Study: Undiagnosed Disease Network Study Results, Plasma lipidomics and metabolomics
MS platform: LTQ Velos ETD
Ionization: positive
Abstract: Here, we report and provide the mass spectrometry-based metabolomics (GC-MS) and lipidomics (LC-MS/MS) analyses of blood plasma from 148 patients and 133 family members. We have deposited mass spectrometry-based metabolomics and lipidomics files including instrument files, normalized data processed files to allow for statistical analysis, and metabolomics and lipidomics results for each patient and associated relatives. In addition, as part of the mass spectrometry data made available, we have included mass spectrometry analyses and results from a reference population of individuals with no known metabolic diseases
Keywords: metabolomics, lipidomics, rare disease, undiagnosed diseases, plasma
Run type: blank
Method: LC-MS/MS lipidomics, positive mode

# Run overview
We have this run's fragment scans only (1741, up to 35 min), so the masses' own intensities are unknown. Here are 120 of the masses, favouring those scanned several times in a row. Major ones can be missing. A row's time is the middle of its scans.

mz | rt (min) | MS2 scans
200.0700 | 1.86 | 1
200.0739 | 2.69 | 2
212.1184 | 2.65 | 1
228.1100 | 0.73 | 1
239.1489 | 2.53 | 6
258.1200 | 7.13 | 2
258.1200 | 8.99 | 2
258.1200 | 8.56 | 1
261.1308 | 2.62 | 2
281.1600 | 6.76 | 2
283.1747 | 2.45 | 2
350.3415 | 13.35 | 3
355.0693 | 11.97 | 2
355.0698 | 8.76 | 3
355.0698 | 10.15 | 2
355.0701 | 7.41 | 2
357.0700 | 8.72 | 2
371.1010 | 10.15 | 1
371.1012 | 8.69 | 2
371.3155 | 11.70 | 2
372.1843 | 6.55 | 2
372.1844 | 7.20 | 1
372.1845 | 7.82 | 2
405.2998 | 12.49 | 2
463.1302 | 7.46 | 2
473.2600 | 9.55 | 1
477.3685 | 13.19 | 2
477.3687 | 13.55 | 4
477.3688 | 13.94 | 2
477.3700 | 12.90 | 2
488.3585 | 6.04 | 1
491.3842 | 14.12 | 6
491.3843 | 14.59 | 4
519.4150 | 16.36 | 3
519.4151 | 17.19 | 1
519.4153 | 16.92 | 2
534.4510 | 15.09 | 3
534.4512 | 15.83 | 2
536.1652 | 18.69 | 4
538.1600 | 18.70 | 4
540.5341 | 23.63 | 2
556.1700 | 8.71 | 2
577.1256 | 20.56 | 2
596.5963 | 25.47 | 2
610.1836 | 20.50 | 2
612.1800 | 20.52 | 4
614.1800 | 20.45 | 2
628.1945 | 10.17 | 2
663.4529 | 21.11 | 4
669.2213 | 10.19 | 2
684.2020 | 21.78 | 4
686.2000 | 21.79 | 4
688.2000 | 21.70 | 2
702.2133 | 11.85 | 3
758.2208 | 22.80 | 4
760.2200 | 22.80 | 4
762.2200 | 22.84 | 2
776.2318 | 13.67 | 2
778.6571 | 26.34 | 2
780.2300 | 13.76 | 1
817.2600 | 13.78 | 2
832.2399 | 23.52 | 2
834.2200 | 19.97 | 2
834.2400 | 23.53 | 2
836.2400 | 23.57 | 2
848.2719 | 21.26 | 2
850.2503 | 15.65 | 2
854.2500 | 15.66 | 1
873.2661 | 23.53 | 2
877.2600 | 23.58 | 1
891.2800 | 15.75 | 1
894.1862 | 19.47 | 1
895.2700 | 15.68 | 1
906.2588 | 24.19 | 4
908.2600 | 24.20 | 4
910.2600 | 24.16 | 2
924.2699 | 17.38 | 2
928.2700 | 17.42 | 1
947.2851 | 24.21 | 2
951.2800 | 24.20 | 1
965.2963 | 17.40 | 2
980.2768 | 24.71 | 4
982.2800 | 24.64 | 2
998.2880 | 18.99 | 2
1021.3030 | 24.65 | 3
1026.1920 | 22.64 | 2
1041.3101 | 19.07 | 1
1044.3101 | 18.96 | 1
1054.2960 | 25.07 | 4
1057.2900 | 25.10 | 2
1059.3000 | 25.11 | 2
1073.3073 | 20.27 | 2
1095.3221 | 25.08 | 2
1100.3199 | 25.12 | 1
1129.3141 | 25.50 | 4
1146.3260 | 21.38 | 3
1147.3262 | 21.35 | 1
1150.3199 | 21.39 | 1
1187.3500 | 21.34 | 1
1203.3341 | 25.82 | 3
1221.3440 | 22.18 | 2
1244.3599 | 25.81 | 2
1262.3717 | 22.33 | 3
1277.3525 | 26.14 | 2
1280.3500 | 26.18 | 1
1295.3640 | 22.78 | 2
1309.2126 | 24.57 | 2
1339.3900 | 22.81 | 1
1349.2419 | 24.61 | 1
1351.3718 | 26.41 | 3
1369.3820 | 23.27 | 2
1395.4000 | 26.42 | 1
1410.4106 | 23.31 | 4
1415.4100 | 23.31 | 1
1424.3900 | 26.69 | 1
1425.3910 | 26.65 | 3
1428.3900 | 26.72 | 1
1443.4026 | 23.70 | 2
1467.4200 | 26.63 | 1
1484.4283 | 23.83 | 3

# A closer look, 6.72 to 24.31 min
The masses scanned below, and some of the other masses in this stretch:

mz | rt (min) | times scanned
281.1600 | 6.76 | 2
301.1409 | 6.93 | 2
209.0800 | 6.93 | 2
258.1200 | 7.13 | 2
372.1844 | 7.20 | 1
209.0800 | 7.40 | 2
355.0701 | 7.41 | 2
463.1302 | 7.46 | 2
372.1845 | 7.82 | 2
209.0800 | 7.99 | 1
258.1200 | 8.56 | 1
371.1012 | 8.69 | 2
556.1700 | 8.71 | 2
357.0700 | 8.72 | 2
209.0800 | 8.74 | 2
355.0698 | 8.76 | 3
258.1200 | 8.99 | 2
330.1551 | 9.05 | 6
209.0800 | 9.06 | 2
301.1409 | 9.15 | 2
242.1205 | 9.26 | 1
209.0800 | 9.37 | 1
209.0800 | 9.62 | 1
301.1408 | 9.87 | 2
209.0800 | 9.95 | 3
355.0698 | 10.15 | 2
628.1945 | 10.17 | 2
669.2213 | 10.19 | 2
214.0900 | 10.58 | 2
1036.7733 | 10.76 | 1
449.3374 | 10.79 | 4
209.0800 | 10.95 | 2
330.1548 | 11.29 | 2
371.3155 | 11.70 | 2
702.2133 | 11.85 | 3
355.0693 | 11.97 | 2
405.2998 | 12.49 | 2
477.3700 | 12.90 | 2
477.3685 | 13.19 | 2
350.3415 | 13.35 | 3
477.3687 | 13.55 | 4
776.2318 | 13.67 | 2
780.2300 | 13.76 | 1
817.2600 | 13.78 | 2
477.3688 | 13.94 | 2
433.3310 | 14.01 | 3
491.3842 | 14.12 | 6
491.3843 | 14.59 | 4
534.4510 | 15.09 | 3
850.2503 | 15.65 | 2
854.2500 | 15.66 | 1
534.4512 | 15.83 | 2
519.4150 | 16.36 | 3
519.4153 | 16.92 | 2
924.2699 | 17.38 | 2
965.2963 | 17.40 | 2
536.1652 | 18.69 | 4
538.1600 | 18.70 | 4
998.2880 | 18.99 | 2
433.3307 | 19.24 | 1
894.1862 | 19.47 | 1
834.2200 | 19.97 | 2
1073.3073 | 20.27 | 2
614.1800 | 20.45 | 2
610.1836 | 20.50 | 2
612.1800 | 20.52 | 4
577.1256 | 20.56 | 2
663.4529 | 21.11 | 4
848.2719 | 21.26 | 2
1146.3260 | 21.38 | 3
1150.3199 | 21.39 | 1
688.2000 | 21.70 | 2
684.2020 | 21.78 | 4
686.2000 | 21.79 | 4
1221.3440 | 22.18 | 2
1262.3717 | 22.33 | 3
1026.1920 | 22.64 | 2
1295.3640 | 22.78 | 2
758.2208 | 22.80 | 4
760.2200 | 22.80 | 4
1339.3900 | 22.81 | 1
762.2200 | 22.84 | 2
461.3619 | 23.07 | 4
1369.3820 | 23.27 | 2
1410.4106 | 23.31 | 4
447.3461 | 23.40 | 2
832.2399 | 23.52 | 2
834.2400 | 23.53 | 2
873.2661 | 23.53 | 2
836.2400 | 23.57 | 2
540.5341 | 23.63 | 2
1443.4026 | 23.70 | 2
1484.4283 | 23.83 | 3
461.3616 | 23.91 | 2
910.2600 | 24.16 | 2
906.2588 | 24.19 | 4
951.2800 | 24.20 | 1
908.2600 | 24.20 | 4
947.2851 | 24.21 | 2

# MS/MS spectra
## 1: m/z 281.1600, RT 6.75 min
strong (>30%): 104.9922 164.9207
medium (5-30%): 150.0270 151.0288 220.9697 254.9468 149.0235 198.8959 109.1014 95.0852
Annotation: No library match. No confident formula. Low-mass fragments fit 95.0852 C7H11+.

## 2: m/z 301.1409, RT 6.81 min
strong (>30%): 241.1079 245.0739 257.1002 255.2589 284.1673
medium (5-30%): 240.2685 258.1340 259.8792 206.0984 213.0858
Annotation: Ion formula C16H22NaO4+; adduct and structure open. This ion alone may not settle the call.

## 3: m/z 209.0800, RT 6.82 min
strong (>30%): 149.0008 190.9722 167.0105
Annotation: Ion formula probably C11H13O4+. This scan alone may not settle the call. Some main peaks are unassigned, so the spectrum may be mixed.

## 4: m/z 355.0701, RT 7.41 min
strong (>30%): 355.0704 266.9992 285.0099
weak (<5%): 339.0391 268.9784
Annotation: Likely siloxane background ion. Confidence 0.95.

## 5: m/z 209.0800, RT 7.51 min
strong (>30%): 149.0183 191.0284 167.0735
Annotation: Likely formula C11H12O4 ([M+H]+, ion C11H13O4+). Some main peaks are unassigned, so the spectrum may be mixed.

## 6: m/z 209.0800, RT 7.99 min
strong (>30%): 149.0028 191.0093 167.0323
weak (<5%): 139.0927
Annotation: Ion formula probably C11H13O4+. This scan alone may not settle the call. Some main peaks are unassigned, so the spectrum may be mixed.

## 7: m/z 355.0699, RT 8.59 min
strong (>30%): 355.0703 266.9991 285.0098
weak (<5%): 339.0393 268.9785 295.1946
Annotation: Likely siloxane background ion. Confidence 0.95.

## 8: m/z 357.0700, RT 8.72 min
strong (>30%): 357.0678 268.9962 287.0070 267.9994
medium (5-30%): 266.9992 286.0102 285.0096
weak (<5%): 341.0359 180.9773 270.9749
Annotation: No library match. Candidate ion formulas, none certain: C15H12F3N2O5+ 0.09.

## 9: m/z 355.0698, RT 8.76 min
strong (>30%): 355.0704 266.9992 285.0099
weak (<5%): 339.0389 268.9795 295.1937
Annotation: Likely siloxane background ion. Confidence 0.95.

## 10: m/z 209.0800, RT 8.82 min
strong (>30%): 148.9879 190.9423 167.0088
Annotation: Ion formula probably C11H13O4+. Some main peaks are unassigned, so the spectrum may be mixed.

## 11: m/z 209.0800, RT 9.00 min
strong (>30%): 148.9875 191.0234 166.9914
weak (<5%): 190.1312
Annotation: Ion formula probably C11H13O4+. This scan alone may not settle the call. Some main peaks are unassigned, so the spectrum may be mixed.

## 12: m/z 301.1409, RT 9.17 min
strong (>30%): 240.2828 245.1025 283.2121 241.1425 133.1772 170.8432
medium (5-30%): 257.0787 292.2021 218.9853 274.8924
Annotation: Ion formula probably C16H22NaO4+. This scan alone may not settle the call.

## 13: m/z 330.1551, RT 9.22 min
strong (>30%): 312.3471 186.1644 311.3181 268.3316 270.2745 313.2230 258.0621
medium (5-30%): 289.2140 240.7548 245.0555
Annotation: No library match. No confident formula.

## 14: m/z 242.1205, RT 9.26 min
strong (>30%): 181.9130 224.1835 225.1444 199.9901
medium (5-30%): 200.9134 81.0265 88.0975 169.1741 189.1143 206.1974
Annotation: Ion formula probably C12H20NO2S+. This scan alone may not settle the call. Some main peaks are unassigned, so the spectrum may be mixed.

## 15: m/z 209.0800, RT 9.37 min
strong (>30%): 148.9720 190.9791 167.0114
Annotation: Ion formula probably C11H13O4+. This scan alone may not settle the call. Some main peaks are unassigned, so the spectrum may be mixed.

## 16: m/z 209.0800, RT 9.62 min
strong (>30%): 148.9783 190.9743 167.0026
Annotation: Ion formula probably C11H13O4+. This scan alone may not settle the call. Some main peaks are unassigned, so the spectrum may be mixed.

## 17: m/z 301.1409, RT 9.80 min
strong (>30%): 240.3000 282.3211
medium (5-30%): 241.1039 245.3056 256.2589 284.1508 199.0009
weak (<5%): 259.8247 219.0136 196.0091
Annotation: Ion formula probably C16H22NaO4+. This scan alone may not settle the call.

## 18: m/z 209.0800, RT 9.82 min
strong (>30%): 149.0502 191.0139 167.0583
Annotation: Ion formula probably C11H13O4+. This scan alone may not settle the call. Some main peaks are unassigned, so the spectrum may be mixed.

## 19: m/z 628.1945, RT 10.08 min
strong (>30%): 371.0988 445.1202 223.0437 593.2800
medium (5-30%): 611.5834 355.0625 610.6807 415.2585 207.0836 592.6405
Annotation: Likely siloxane background ion. This scan alone may not settle the call. Confidence 0.93.

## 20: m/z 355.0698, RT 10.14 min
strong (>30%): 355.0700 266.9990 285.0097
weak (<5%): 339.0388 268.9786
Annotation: Likely siloxane background ion. Confidence 0.95.

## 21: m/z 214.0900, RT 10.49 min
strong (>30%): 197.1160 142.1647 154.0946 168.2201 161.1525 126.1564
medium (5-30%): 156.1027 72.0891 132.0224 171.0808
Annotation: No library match. No confident formula. Low-mass fragments fit 156.1027 C8H14NO2+.

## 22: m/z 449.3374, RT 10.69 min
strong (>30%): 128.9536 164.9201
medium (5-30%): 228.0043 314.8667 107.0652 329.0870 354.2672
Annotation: Ion formula probably C26H45N2O4+. This scan alone may not settle the call.

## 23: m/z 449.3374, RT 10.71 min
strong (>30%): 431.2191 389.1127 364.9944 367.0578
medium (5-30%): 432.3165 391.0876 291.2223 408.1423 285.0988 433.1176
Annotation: Ion formula probably C26H45N2O4+. Some main peaks are unassigned, so the spectrum may be mixed.

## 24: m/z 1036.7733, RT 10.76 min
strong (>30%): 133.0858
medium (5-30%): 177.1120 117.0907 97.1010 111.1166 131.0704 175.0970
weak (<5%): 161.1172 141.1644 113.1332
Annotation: Likely formula C52H106O18 ([M+NH4]+, ion C52H110NO18+). Confidence 0.77.
Structure candidates for C52H106O18 [M+NH4]+, most likely first:
- CCCCCCCCCCCCCCCCCCOCCOCCOCCOCCOCCOCCOCCOCCOCCOCCOCCOCCOCCOCCOCCOCCOCCO (48%)
- something else (52%)

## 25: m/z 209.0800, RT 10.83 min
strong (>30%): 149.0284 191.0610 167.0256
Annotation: Ion formula probably C11H13O4+. This scan alone may not settle the call. Some main peaks are unassigned, so the spectrum may be mixed.

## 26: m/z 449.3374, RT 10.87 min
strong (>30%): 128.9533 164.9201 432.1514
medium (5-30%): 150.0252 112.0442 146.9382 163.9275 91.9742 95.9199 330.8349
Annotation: Ion formula probably C26H45N2O4+. This scan alone may not settle the call.

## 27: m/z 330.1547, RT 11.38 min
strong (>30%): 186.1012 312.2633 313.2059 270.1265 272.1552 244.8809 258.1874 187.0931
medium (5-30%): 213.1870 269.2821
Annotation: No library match. No confident formula.

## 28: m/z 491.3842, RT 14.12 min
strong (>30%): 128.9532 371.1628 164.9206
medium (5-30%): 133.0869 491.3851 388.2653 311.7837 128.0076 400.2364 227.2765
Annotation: Ion formula probably C29H51N2O4+. This scan alone may not settle the call. Some main peaks are unassigned, so the spectrum may be mixed.

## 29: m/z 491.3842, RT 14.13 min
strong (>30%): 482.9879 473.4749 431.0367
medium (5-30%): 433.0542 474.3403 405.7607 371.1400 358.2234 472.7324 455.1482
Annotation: Ion formula probably C29H51N2O4+. This scan alone may not settle the call. Some main peaks are unassigned, so the spectrum may be mixed.

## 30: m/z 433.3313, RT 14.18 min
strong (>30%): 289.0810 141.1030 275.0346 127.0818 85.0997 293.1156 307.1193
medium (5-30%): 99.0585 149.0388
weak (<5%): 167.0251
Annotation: Ion formula probably C27H45O4+. This scan alone may not settle the call. Some main peaks are unassigned, so the spectrum may be mixed.

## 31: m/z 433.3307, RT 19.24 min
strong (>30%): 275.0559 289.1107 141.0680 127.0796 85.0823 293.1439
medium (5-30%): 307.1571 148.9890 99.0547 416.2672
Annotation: Ion formula probably C27H45O4+. Some main peaks are unassigned, so the spectrum may be mixed.

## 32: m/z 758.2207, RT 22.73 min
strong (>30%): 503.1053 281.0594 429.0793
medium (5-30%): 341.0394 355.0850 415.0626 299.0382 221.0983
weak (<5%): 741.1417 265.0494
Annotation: Likely siloxane background ion. This scan alone may not settle the call. Confidence 0.92.

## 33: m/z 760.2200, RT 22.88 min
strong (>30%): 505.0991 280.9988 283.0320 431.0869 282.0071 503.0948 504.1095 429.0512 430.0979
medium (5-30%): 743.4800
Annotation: Likely siloxane background ion. This scan alone may not settle the call. Confidence 0.93.

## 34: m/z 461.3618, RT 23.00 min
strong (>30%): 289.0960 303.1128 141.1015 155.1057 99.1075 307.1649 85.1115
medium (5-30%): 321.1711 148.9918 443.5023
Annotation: Ion formula C29H49O4+; adduct and structure open. This scan alone may not settle the call. Some main peaks are unassigned, so the spectrum may be mixed.

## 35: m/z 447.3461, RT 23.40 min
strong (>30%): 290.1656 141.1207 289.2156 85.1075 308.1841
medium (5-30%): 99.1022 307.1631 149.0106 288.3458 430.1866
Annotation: Ion formula probably C28H47O4+. Some main peaks are unassigned, so the spectrum may be mixed.

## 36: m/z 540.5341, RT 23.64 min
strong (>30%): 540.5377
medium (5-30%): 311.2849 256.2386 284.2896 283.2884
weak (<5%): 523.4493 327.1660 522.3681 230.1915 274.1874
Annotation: Ion formula probably C34H70NO3+.

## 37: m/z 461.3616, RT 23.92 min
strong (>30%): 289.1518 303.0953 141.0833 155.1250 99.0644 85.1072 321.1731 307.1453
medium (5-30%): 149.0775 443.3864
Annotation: Ion formula probably C29H49O4+. This scan alone may not settle the call. Some main peaks are unassigned, so the spectrum may be mixed.

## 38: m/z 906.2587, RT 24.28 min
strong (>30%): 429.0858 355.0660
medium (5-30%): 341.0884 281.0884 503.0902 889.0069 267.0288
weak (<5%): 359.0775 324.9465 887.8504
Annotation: Likely siloxane background ion. This scan alone may not settle the call. Confidence 0.93.

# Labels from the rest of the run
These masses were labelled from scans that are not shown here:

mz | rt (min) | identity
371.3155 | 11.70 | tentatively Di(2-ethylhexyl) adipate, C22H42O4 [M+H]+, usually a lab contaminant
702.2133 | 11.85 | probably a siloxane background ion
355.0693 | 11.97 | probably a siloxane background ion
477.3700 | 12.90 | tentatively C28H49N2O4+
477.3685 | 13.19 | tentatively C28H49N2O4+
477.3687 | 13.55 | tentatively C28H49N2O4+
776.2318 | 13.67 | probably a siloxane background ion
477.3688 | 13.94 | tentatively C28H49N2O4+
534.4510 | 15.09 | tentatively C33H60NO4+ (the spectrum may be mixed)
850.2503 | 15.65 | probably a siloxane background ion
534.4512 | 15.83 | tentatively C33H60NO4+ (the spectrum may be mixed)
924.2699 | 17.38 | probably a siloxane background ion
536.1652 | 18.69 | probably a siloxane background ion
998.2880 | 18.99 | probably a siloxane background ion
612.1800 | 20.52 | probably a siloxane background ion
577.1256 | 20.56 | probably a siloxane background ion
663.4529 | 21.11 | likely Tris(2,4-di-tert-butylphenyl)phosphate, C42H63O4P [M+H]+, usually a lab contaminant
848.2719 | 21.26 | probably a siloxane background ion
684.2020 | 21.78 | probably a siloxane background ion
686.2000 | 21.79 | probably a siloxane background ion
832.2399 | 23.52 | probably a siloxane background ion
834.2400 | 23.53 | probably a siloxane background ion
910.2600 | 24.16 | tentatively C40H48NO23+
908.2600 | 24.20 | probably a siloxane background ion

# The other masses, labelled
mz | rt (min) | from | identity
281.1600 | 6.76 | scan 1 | not assigned
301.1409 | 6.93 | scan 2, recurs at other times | probably C16H22NaO4+ (perhaps background, or a peak's tail)
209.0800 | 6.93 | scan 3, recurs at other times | tentatively C11H13O4+ (the spectrum may be mixed) (perhaps background, or a peak's tail)
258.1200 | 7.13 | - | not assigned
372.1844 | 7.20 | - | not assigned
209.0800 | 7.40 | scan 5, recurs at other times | probably C11H12O4 [M+H]+ (the spectrum may be mixed) (perhaps background, or a peak's tail)
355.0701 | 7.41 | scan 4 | probably a siloxane background ion
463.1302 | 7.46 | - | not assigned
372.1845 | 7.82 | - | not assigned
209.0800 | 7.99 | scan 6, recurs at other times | tentatively C11H13O4+ (the spectrum may be mixed) (perhaps background, or a peak's tail)
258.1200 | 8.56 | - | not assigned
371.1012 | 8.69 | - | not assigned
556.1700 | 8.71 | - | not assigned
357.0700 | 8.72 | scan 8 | not assigned
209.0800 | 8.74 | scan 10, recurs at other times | tentatively C11H13O4+ (the spectrum may be mixed) (perhaps background, or a peak's tail)
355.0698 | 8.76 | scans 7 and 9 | probably a siloxane background ion
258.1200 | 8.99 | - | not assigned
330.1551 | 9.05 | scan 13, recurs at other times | not assigned (perhaps background, or a peak's tail)
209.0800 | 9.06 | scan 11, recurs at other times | tentatively C11H13O4+ (the spectrum may be mixed) (perhaps background, or a peak's tail)
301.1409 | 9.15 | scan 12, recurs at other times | tentatively C16H22NaO4+ (perhaps background, or a peak's tail)
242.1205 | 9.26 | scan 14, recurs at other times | tentatively C12H20NO2S+ (the spectrum may be mixed) (perhaps background, or a peak's tail)
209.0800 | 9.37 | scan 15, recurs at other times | tentatively C11H13O4+ (the spectrum may be mixed) (perhaps background, or a peak's tail)
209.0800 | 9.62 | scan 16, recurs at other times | tentatively C11H13O4+ (the spectrum may be mixed) (perhaps background, or a peak's tail)
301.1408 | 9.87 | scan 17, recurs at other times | tentatively C16H22NaO4+ (perhaps background, or a peak's tail)
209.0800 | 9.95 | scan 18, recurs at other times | tentatively C11H13O4+ (the spectrum may be mixed) (perhaps background, or a peak's tail)
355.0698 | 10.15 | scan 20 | probably a siloxane background ion
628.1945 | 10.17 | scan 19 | probably a siloxane background ion
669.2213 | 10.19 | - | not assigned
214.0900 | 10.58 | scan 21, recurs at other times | not assigned (perhaps background, or a peak's tail)
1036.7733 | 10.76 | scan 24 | probably C52H106O18 [M+NH4]+
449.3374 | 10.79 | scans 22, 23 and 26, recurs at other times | tentatively C26H45N2O4+ (perhaps background, or a peak's tail)
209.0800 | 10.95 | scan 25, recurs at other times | tentatively C11H13O4+ (the spectrum may be mixed) (perhaps background, or a peak's tail)
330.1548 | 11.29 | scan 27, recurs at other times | not assigned (perhaps background, or a peak's tail)
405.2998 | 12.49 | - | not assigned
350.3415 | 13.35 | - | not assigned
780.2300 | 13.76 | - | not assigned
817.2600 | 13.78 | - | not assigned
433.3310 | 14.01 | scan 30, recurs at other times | tentatively C27H45O4+ (the spectrum may be mixed) (perhaps background, or a peak's tail)
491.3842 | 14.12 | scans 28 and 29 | tentatively C29H51N2O4+ (the spectrum may be mixed)
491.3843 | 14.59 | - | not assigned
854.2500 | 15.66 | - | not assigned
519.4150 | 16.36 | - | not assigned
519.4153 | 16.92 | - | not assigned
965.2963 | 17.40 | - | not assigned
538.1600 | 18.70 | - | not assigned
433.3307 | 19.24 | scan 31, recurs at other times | tentatively C27H45O4+ (the spectrum may be mixed) (perhaps background, or a peak's tail)
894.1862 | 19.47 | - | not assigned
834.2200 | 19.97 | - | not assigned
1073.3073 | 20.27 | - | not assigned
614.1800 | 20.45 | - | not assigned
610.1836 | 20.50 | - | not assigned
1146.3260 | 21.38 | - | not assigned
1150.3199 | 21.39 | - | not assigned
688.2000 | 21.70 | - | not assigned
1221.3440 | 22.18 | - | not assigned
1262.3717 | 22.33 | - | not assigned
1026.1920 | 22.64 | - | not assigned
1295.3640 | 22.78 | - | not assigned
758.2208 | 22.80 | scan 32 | probably a siloxane background ion
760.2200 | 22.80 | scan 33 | probably a siloxane background ion
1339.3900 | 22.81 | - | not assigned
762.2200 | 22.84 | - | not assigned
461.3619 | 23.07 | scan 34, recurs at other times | probably C29H49O4+ (the spectrum may be mixed) (perhaps background, or a peak's tail)
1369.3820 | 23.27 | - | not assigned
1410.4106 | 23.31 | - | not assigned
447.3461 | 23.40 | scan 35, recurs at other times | tentatively C28H47O4+ (the spectrum may be mixed) (perhaps background, or a peak's tail)
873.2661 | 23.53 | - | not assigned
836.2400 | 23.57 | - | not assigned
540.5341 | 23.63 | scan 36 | tentatively C34H70NO3+
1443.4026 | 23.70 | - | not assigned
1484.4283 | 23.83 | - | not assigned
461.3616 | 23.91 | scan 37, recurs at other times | tentatively C29H49O4+ (the spectrum may be mixed) (perhaps background, or a peak's tail)
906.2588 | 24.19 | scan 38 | probably a siloxane background ion
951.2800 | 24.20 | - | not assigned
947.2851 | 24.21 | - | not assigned